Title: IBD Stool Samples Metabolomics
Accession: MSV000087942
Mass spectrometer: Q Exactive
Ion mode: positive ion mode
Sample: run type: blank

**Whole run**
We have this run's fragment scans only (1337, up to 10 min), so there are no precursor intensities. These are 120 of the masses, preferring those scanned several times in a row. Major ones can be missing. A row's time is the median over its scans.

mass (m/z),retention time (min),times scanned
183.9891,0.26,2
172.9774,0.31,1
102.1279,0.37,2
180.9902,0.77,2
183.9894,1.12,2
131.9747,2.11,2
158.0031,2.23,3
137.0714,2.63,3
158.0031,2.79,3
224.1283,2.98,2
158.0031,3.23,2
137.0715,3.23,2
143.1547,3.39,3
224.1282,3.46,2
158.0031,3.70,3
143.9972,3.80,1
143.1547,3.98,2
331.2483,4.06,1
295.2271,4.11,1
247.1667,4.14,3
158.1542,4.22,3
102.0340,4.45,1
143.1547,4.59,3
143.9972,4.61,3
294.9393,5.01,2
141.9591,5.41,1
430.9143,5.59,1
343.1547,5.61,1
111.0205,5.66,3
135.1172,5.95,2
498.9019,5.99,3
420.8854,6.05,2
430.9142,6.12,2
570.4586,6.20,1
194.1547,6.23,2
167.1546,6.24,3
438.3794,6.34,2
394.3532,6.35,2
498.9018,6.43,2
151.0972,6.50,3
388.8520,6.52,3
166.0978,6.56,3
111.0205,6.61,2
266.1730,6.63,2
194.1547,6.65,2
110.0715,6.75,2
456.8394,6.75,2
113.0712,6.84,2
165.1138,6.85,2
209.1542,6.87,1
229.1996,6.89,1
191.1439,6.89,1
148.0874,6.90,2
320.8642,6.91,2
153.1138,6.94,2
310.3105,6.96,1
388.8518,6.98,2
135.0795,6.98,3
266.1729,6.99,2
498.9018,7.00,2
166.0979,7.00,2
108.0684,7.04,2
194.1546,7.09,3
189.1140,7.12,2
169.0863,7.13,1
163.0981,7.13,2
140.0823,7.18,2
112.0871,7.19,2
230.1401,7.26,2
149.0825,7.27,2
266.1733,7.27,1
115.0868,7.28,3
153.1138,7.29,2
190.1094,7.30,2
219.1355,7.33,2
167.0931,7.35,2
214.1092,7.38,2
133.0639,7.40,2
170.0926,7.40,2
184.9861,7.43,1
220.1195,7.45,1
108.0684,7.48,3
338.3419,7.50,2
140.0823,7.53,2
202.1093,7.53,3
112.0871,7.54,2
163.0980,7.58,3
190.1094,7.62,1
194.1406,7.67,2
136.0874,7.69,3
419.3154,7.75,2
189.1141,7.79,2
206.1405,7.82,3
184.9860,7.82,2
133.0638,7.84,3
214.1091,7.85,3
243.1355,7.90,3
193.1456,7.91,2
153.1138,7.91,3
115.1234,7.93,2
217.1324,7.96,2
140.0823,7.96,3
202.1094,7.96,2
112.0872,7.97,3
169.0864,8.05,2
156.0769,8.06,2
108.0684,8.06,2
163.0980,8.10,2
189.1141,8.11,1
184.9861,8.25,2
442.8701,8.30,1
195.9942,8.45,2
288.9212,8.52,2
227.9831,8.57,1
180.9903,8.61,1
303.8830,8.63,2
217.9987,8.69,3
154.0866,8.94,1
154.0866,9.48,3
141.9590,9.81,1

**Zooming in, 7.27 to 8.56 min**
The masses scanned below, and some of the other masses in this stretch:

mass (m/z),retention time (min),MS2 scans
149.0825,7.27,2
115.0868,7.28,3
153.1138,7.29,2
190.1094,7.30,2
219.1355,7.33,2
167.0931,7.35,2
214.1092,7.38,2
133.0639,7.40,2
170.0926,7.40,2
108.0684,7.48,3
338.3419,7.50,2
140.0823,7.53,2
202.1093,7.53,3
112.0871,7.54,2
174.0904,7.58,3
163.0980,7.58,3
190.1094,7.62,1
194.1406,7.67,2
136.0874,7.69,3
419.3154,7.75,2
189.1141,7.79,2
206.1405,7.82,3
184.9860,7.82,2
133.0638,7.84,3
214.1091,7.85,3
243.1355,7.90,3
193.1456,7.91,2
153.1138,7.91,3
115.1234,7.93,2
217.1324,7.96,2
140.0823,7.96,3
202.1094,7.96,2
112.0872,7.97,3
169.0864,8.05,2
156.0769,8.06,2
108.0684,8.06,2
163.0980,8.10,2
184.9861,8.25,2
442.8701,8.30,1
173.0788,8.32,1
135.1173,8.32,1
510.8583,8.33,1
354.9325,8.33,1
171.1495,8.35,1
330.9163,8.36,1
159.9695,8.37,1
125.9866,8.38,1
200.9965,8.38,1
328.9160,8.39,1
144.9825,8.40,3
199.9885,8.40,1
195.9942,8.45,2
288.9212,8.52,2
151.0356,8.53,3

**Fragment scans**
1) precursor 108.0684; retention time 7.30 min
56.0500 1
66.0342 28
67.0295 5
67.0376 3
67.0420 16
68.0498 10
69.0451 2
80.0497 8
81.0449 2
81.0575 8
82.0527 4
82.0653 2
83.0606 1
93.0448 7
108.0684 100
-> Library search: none. No confident formula. Mass differences fit HCN to 81.0575. Small ions: 93.0448 C5H5N2+, 81.0449 C4H5N2+, 80.0497 C5H6N+, 69.0451 C3H5N2+, 68.0498 C4H6N+, 67.0295 C3H3N2+, 66.0342 C4H4N+.

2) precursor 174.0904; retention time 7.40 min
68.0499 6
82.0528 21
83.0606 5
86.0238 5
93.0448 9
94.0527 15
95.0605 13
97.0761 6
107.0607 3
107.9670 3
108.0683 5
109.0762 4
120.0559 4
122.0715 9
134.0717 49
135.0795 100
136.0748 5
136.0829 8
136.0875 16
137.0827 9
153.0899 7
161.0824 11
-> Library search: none. No confident formula. Small ions: 161.0824 C8H9N4+, 134.0717 C7H8N3+, 97.0761 C5H9N2+, 68.0499 C4H6N+.

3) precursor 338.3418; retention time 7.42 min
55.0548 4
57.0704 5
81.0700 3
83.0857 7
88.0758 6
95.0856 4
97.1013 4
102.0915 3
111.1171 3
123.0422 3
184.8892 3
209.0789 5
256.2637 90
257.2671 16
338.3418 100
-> Likely N-cyclohexylhexadecanamide, CCCCCCCCCCCCCCCC(=O)NC1CCCCC1 or a close isomer (C22H43NO, [M+H]+). (p = 0.72). Class: Fatty Acyls.
Annotated peaks: m/z 338.3418 C22H44NO+ (precursor); m/z 256.2637 C16H34NO+; m/z 97.1013 C7H13+; m/z 95.0856 C7H11+; m/z 88.0758 C4H10NO+; m/z 83.0857 C6H11+; m/z 57.0704 C4H9+; m/z 55.0548 C4H7+

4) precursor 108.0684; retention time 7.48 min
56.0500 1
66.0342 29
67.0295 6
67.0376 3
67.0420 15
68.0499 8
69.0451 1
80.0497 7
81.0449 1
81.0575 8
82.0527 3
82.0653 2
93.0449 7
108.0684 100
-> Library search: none. No confident formula. Mass differences fit HCN to 81.0575. Small ions: 93.0449 C5H5N2+, 80.0497 C5H6N+, 68.0499 C4H6N+, 67.0295 C3H3N2+, 66.0342 C4H4N+.

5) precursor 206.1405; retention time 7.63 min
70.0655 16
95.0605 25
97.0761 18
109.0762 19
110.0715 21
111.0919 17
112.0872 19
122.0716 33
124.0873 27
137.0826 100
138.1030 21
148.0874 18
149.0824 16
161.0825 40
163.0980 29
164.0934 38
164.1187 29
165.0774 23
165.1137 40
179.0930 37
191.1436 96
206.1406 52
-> Ion formula probably C10H16N5+. (p = 0.68).
Annotated peaks: m/z 206.1406 C10H16N5+ (precursor); m/z 165.1137 C8H13N4+; m/z 164.1187 C9H14N3+; m/z 164.0934 C7H10N5+; m/z 163.0980 C8H11N4+; m/z 161.0825 C8H9N4+; m/z 149.0824 C7H9N4+; m/z 148.0874 C8H10N3+; m/z 138.1030 C7H12N3+; m/z 137.0826 C6H9N4+; m/z 124.0873 C6H10N3+; m/z 122.0716 C6H8N3+; m/z 112.0872 C5H10N3+; m/z 111.0919 C6H11N2+; m/z 110.0715 C5H8N3+; m/z 109.0762 C6H9N2+; m/z 97.0761 C5H9N2+; m/z 95.0605 C5H7N2+; m/z 70.0655 C4H8N+

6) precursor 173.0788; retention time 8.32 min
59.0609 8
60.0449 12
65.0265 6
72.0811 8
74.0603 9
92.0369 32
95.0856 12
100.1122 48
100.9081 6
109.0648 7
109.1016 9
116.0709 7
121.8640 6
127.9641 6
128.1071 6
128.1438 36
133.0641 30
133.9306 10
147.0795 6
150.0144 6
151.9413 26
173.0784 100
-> Ion formula probably C6H14NaO4+. This ion alone may not settle the call. Much of the strong signal is not assigned to this ion.

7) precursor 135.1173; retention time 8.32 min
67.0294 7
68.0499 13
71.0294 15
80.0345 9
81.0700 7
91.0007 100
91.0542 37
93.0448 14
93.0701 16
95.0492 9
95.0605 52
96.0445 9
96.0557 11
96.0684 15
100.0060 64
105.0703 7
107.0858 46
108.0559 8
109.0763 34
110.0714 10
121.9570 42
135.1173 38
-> Composition C10H15+; not identified further. A better scan would help confirm this. Much of the strong signal is not assigned to this ion.

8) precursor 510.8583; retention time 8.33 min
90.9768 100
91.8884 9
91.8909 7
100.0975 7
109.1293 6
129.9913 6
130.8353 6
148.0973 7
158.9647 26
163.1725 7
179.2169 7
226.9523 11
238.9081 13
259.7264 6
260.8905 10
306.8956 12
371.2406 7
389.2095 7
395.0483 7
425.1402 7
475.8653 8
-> Reads as inorganic or metal-containing ion. (p = 0.80)

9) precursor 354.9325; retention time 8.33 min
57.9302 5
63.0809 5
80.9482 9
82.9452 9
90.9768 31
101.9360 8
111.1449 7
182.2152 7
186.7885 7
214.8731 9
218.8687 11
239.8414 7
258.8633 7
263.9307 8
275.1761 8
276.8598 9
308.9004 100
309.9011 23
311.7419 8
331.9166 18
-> Reads as inorganic or metal-containing ion. (p = 0.80)

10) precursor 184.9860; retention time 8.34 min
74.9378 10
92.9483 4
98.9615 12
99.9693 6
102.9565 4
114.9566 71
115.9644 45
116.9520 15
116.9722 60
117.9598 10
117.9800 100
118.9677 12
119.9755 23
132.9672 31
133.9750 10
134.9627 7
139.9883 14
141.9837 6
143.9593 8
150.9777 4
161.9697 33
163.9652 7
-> Reads as inorganic or metal-containing ion. (p = 0.80)

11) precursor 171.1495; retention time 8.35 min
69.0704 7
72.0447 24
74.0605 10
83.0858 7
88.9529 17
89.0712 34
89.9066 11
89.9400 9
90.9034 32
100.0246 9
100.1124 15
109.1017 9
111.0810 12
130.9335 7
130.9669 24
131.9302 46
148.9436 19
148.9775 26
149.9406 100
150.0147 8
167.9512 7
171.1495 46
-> Ion formula probably C9H19N2O+. Much of the strong signal is not assigned to this ion.

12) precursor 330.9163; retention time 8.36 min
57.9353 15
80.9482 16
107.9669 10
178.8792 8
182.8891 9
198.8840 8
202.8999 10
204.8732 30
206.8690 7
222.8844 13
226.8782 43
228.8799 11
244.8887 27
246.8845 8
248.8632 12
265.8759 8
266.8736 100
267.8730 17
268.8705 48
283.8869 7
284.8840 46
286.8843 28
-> Reads as inorganic or metal-containing ion. (p = 0.80)

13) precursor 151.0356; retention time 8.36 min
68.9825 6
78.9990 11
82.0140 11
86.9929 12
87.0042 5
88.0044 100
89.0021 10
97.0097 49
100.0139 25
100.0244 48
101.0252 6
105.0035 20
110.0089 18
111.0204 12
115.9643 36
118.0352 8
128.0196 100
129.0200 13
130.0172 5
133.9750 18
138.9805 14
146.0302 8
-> Probably not a sample metabolite as such: magnesium adduct ion, MgC5H7N2O2+. A better scan would help confirm this. (p = 0.77)

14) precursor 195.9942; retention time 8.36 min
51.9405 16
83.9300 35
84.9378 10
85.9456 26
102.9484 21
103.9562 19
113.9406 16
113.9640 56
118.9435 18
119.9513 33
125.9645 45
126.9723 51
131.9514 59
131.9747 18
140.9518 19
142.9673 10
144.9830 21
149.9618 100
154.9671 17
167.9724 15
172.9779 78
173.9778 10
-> Reads as inorganic or metal-containing ion. (p = 0.80)

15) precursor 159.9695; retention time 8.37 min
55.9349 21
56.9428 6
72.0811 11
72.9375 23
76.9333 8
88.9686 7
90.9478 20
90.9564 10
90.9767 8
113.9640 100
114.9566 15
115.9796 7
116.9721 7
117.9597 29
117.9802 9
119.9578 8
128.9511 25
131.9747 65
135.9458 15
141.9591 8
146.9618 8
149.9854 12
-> Reads as inorganic or metal-containing ion. (p = 0.80)

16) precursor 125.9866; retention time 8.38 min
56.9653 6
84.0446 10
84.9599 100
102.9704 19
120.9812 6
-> Probably not a sample metabolite as such: calcium adduct ion, CaC3H4NO2+. (p = 0.65)

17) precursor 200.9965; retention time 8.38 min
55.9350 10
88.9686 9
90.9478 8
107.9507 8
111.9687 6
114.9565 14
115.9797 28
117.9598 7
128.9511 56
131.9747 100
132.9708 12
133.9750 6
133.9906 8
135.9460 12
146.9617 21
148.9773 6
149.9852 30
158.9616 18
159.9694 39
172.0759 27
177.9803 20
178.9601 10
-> Reads as inorganic or metal-containing ion. (p = 0.80)

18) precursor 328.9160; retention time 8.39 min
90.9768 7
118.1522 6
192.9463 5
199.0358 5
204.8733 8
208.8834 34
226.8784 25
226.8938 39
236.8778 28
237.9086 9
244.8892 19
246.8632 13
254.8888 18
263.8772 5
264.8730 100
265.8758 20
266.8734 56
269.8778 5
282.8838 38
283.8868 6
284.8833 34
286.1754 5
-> Reads as inorganic or metal-containing ion. (p = 0.80)

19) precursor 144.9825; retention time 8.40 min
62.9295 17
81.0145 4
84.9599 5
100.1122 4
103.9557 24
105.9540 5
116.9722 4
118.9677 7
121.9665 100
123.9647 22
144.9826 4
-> Reads as inorganic or metal-containing ion. (p = 0.80)

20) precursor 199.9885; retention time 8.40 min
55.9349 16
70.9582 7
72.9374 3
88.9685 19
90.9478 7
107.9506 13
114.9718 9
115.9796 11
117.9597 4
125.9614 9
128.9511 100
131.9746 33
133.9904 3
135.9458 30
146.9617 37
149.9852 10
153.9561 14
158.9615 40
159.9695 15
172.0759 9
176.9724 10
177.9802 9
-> Reads as inorganic or metal-containing ion. (p = 0.80)

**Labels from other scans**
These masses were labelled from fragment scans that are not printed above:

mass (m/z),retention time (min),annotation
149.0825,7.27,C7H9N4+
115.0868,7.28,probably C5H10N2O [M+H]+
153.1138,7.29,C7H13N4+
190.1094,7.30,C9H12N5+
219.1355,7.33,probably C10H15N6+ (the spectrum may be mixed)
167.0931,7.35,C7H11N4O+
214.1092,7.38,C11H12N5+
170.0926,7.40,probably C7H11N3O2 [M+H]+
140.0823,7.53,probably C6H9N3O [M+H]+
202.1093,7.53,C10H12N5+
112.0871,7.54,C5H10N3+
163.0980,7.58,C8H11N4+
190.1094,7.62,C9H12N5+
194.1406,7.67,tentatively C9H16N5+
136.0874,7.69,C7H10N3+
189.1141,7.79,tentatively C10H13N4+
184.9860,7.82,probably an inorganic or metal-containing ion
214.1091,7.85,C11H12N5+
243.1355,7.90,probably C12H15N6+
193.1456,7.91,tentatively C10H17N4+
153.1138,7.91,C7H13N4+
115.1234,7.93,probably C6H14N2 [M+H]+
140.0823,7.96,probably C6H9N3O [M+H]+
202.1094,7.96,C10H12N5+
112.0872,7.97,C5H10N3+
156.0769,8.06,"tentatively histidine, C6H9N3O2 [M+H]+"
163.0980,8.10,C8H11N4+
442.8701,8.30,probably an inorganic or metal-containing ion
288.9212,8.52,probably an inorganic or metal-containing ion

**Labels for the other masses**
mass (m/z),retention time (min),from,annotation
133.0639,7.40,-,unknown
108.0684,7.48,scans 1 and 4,unknown
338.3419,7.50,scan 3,"likely N-cyclohexylhexadecanamide or an isomer, C22H43NO [M+H]+, usually a lab contaminant"
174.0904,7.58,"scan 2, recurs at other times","unknown (perhaps background, or a peak's tail)"
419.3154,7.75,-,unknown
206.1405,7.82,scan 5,tentatively C10H16N5+
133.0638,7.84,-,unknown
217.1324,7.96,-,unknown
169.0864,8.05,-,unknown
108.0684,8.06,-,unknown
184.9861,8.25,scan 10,probably an inorganic or metal-containing ion
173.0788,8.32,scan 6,tentatively C6H14NaO4+ (the spectrum may be mixed)
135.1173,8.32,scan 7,probably C10H15+ (the spectrum may be mixed)
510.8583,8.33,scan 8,probably an inorganic or metal-containing ion
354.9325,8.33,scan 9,probably an inorganic or metal-containing ion
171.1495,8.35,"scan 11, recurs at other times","tentatively C9H19N2O+ (the spectrum may be mixed) (perhaps background, or a peak's tail)"
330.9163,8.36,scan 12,probably an inorganic or metal-containing ion
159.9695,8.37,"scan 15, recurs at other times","probably an inorganic or metal-containing ion (perhaps background, or a peak's tail)"
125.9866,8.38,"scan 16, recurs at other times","probably a calcium adduct ion (perhaps background, or a peak's tail)"
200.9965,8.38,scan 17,probably an inorganic or metal-containing ion
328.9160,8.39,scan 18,probably an inorganic or metal-containing ion
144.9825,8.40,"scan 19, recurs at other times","probably an inorganic or metal-containing ion (perhaps background, or a peak's tail)"
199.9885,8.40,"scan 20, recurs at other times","probably an inorganic or metal-containing ion (perhaps background, or a peak's tail)"
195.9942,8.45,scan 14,probably an inorganic or metal-containing ion
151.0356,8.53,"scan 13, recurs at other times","probably a magnesium adduct ion (perhaps background, or a peak's tail)"